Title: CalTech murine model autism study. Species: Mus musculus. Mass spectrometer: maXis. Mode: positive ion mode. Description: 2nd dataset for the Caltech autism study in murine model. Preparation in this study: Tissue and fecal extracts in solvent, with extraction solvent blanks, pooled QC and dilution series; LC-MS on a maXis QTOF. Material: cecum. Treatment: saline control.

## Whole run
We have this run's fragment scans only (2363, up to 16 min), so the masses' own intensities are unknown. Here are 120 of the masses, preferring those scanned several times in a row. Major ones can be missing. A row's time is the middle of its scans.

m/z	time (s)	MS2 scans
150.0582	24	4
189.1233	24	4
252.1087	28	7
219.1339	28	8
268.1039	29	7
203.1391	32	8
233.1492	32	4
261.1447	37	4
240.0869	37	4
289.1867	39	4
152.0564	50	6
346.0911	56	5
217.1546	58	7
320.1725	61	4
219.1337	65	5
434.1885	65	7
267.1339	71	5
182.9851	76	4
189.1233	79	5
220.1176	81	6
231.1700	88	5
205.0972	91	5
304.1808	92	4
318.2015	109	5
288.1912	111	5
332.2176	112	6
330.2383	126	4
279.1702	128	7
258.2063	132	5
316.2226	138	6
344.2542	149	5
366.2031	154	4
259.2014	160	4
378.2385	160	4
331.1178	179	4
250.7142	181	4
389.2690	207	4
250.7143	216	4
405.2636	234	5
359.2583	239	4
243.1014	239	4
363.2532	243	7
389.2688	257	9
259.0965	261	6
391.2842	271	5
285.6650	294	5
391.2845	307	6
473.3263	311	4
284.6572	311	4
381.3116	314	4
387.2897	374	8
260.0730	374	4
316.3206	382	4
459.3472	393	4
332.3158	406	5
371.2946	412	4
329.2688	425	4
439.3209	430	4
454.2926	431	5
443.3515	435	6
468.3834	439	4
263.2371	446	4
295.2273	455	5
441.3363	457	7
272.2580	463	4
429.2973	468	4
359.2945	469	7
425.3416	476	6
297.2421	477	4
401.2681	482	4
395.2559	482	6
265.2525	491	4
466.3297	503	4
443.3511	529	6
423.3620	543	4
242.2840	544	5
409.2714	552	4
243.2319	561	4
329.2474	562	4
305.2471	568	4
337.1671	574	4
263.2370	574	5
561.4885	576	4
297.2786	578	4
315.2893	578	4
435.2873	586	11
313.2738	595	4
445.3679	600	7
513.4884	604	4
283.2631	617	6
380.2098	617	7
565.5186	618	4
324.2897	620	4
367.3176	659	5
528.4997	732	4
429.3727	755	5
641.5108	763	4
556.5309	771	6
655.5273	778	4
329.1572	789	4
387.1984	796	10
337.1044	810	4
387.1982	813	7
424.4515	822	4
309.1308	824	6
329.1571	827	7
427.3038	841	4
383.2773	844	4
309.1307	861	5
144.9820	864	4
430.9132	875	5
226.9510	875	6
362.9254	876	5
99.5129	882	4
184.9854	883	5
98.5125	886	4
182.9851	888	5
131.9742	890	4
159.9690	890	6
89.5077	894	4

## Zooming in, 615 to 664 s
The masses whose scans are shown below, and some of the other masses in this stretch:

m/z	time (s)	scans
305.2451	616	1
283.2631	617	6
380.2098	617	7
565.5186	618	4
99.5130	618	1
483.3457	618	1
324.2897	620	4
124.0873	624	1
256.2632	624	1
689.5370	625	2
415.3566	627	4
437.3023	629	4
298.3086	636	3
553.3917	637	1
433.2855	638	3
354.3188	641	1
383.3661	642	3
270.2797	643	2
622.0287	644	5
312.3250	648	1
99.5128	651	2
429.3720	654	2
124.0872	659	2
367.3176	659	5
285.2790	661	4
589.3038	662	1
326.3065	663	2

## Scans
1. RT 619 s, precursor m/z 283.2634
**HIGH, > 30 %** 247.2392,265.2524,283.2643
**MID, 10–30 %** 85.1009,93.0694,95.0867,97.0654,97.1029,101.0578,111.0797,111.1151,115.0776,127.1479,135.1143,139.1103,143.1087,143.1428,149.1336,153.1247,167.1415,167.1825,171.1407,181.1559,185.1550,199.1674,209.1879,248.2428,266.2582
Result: The ion is C18H35O2+.

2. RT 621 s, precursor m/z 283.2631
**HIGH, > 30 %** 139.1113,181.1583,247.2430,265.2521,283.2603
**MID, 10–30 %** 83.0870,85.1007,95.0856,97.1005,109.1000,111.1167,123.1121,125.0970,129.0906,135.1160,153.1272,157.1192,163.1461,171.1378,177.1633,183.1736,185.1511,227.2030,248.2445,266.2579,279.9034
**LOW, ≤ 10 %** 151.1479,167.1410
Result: Losses from the precursor: H2O to 265.2521, 2 H2O to 247.2430. Fragments with one fitting formula: 171.1378 C10H19O2+, 153.1272 C10H17O+, 151.1479 C11H19+, 139.1113 C9H15O+, 129.0906 C7H13O2+, 111.1167 C8H15+, 97.1005 C7H13+, 95.0856 C7H11+, 85.1007 C6H13+. No confident formula. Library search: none.

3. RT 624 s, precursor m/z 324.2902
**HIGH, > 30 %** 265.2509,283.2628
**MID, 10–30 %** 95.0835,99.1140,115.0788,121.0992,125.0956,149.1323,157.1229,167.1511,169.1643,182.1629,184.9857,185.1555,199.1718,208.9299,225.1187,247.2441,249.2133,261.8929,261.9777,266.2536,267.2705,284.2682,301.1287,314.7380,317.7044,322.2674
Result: Tentative composition C20H38NO2+. Some main peaks are unassigned, so the spectrum may be mixed.

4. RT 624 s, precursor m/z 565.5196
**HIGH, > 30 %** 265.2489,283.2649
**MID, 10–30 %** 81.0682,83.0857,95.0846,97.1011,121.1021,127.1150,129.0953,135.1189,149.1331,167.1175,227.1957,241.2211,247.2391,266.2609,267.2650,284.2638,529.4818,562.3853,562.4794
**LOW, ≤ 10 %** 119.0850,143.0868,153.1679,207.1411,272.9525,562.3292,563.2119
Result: The ion is C36H69O4+. Some main peaks are unassigned, so the spectrum may be mixed.

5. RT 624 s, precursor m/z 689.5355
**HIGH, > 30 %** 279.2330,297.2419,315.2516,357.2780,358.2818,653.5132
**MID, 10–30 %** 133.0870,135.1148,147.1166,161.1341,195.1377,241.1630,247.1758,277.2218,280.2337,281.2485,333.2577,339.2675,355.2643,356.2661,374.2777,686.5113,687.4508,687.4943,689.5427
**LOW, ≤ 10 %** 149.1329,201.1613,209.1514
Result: Tentative composition C42H73O7+. Confidence 0.82.
Peak formulas, by exact mass:
689.5427: C42H73O7+ precursor
653.5132: C42H69O5+ (2 H2O lost)
357.2780: C24H37O2+
339.2675: C24H35O+
333.2577: C25H33+
315.2516: C18H35O4+
297.2419: C18H33O3+
195.1377: C12H19O2+
149.1329: C11H17+
147.1166: C11H15+

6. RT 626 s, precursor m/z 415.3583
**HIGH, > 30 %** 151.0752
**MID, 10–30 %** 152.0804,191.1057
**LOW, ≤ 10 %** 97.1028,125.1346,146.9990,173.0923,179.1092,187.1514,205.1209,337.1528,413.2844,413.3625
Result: Likely formula C28H46O2 ([M+H]+, ion C28H47O2+). A better scan would help confirm this. Confidence 0.73.
Ranked candidates for C28H46O2 [M+H]+:
CC(=CCCC1(C)CCc2cc(O)c(C)c(C)c2O1)CCCC(C)CCCC(C)C 11%
CC(C)=CCCC(C)CCCC(C)CCCC1(C)CCc2cc(O)c(C)c(C)c2O1 10%
CC(C)=CCCC(C)CCCC(C)CCCC1(C)CCc2c(C)c(O)cc(C)c2O1 9%
CC(=CCCC(C)CCCC1(C)CCc2cc(O)c(C)c(C)c2O1)CCCC(C)C 8%
CC(=CCCC(C)CCCC1(C)CCc2c(C)c(O)cc(C)c2O1)CCCC(C)C 7%
something else 55%
Peak formulas, by exact mass:
191.1057: C12H15O2+
151.0752: C9H11O2+

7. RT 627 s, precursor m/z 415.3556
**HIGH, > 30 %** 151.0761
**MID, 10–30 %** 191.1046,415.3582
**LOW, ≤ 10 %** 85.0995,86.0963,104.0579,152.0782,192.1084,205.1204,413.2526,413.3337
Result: Likely formula C28H46O2 ([M+H]+, ion C28H47O2+). A better scan would help confirm this. Confidence 0.75.
Ranked candidates for C28H46O2 [M+H]+:
CC(=CCCC1(C)CCc2cc(O)c(C)c(C)c2O1)CCCC(C)CCCC(C)C 11%
CC(C)=CCCC(C)CCCC(C)CCCC1(C)CCc2cc(O)c(C)c(C)c2O1 10%
CC(C)=CCCC(C)CCCC(C)CCCC1(C)CCc2c(C)c(O)cc(C)c2O1 9%
CC(=CCCC(C)CCCC1(C)CCc2cc(O)c(C)c(C)c2O1)CCCC(C)C 8%
CC(=CCCC(C)CCCC1(C)CCc2c(C)c(O)cc(C)c2O1)CCCC(C)C 7%
something else 55%
Peak formulas, by exact mass:
415.3582: C28H47O2+ precursor
151.0761: C9H11O2+

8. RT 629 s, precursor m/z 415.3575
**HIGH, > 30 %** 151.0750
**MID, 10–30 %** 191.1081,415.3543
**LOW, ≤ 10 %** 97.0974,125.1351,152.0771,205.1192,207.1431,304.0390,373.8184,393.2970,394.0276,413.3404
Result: Likely formula C28H46O2 ([M+H]+, ion C28H47O2+). A better scan would help confirm this. Confidence 0.75.
Ranked candidates for C28H46O2 [M+H]+:
CC(=CCCC1(C)CCc2cc(O)c(C)c(C)c2O1)CCCC(C)CCCC(C)C 11%
CC(C)=CCCC(C)CCCC(C)CCCC1(C)CCc2cc(O)c(C)c(C)c2O1 10%
CC(C)=CCCC(C)CCCC(C)CCCC1(C)CCc2c(C)c(O)cc(C)c2O1 9%
CC(=CCCC(C)CCCC1(C)CCc2cc(O)c(C)c(C)c2O1)CCCC(C)C 8%
CC(=CCCC(C)CCCC1(C)CCc2c(C)c(O)cc(C)c2O1)CCCC(C)C 7%
something else 55%
Peak formulas, by exact mass:
415.3543: C28H47O2+ precursor
151.0750: C9H11O2+

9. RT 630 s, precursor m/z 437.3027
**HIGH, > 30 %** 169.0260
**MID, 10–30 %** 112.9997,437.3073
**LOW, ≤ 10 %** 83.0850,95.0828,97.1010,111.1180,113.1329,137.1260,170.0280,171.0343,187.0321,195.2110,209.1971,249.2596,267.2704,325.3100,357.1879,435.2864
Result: Tentative composition C22H46O6P+. Confidence 0.58.
Ranked candidates for C22H45O6P [M+H]+:
2-[2-[(Z)-octadec-9-enoxy]ethoxy]ethyl dihydrogen phosphate, CCCCCCCCC=CCCCCCCCCOCCOCCOP(=O)(O)O 20%
2-(2-octadec-1-enoxyethoxy)ethyl dihydrogen phosphate, CCCCCCCCCCCCCCCCC=COCCOCCOP(=O)(O)O 12%
CCCCCCCCC=CCCCCCCCCOC(C(CO)OC)P(=O)(O)O 9%
CCCCCCCCC=CCCCCCCCCOCC(COP(=O)(O)O)OC 8%
something else 51%
Peak formulas, by exact mass:
437.3073: C22H46O6P+ precursor
325.3100: C21H41O2+
169.0260: C4H10O5P+
112.9997: CH6O4P+
97.1010: C7H13+
83.0850: C6H11+

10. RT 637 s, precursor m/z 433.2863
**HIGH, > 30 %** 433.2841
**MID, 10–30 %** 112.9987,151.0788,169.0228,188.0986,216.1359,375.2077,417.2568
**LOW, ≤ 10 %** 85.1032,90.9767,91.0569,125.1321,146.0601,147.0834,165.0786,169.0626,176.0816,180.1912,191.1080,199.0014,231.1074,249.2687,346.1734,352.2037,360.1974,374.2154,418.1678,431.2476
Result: Tentative composition C28H37N2O2+. A better scan would help confirm this.

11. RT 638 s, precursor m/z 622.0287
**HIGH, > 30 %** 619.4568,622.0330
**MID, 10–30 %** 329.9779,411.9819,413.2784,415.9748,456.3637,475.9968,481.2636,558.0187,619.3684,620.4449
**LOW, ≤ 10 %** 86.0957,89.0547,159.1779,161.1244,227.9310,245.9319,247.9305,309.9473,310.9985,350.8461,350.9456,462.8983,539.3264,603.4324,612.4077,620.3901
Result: Fragments with one fitting formula: 86.0957 C5H12N+. No confident formula. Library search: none.

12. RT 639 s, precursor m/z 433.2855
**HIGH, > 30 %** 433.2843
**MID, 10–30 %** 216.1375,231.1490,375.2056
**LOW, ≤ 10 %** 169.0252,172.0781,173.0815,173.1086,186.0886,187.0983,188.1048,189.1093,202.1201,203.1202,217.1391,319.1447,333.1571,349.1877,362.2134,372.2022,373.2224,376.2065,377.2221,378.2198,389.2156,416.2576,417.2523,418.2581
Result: Tentatively CCOc1ccc2c(c1)C(C)=CC(C)(C)N2c1cc(OCC)cc2c1NC(C)(C)C=C2C (C28H36N2O2, [M+H]+). A better scan would help confirm this. Confidence 0.68.
Ranked candidates for C28H36N2O2 [M+H]+:
CCOc1ccc2c(c1)C(C)=CC(C)(C)N2c1cc(OCC)cc2c1NC(C)(C)C=C2C 68%
something else 32%
Peak formulas, by exact mass:
433.2843: C28H37N2O2+ precursor
417.2523: C27H33N2O2+ (CH4 lost)
416.2576: C28H34NO2+ (NH3 lost)
377.2221: C24H29N2O2+ (C4H8 lost)
375.2056: C24H27N2O2+ (C4H10 lost)
319.1447: C20H19N2O2+
231.1490: C14H19N2O+
216.1375: C14H18NO+
187.0983: C12H13NO+•

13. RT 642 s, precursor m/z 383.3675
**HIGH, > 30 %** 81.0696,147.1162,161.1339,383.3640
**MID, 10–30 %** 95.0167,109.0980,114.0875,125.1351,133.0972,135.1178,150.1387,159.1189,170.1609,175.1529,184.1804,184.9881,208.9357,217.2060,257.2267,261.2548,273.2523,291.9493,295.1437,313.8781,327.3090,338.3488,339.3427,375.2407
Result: Fragments with one fitting formula: 147.1162 C11H15+, 133.0972 C5H13N2O2+, 81.0696 C6H9+. No confident formula. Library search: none.

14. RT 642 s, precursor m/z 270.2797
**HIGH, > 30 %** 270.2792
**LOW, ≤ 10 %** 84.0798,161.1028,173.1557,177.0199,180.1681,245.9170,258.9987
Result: Tentative composition C17H36NO+. A better scan would help confirm this.

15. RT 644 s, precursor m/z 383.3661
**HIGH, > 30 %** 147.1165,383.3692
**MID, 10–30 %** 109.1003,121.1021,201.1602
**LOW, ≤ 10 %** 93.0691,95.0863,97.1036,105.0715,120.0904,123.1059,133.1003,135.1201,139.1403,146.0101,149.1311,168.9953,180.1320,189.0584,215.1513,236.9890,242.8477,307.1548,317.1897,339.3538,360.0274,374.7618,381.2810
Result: Fragments with one fitting formula: 147.1165 C11H15+. No confident formula. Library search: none.

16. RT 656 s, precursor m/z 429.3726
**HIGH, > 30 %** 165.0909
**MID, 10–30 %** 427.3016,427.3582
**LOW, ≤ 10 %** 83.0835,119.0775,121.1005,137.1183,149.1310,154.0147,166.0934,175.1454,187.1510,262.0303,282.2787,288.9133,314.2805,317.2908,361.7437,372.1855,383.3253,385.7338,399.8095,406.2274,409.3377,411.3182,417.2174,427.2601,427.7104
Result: The ion is C29H49O2+. Confidence 0.97.
Peak formulas, by exact mass:
165.0909: C10H13O2+
121.1005: C9H13+

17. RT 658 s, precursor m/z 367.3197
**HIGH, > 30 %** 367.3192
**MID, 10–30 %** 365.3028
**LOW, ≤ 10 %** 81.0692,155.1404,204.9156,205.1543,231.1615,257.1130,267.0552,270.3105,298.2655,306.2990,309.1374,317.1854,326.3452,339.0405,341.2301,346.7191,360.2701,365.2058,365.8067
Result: Tentative composition C21H44NaO3+. A better scan would help confirm this.

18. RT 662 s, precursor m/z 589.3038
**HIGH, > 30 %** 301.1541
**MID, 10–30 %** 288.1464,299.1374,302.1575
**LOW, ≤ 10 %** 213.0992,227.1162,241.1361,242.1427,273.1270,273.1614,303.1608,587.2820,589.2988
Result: Likely formula C33H40N4O6 ([M+H]+, ion C33H41N4O6+). Confidence 0.75.
Ranked candidates for C33H40N4O6 [M+H]+:
CCC1=C(C)C(=Cc2[nH]c(Cc3[nH]c(C=C4NC(=O)C(CC)=C4C)c(C)c3CCC(=O)O)c(CCC(=O)O)c2C)NC1=O 25%
CCC1=C(C)C(=Cc2[nH]c(Cc3[nH]c(C=C4NC(=O)C(C)=C4CC)c(C)c3CCC(=O)O)c(CCC(=O)O)c2C)NC1=O 20%
CCC1=C(C)C(=O)N=C1Cc1[nH]c(Cc2[nH]c(CC3=NC(=O)C(C)=C3CC)c(C)c2CCC(=O)O)c(CCC(=O)O)c1C 6%
CCC1=C(C)C(=O)NC1=Cc1[nH]c(Cc2[nH]c(CC3=NC(=O)C(C)=C3CC)c(CCC(=O)O)c2C)c(C)c1CCC(=O)O 4%
something else 45%
Peak formulas, by exact mass:
589.2988: C33H41N4O6+ precursor
301.1541: C17H21N2O3+
288.1464: C16H20N2O3+•
273.1270: C20H17O+

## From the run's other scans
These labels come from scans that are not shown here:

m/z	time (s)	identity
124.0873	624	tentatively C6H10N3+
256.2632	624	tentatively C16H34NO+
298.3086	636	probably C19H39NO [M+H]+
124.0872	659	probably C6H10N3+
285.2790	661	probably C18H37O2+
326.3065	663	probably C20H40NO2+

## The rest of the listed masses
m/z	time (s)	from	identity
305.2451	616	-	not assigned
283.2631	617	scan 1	probably C18H35O2+
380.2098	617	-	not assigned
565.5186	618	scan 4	probably C36H69O4+ (the spectrum may be mixed)
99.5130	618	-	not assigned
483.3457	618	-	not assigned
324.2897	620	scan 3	tentatively C20H38NO2+ (the spectrum may be mixed)
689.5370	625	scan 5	tentatively C42H73O7+
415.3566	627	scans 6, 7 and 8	probably C28H46O2 [M+H]+
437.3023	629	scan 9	tentatively C22H46O6P+
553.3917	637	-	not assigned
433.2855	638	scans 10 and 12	tentatively CCOc1ccc2c(c1)C(C)=CC(C)(C)N2c1cc(OCC)cc2c1NC(C)(C)C=C2C, C28H36N2O2 [M+H]+, usually a lab contaminant
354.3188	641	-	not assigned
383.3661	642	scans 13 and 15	not assigned
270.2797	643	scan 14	tentatively C17H36NO+
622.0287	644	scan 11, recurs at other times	not assigned (perhaps background, or a peak's tail)
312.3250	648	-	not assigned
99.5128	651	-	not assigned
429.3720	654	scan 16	C29H49O2+
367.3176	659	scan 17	tentatively C21H44NaO3+
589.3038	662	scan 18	probably C33H40N4O6 [M+H]+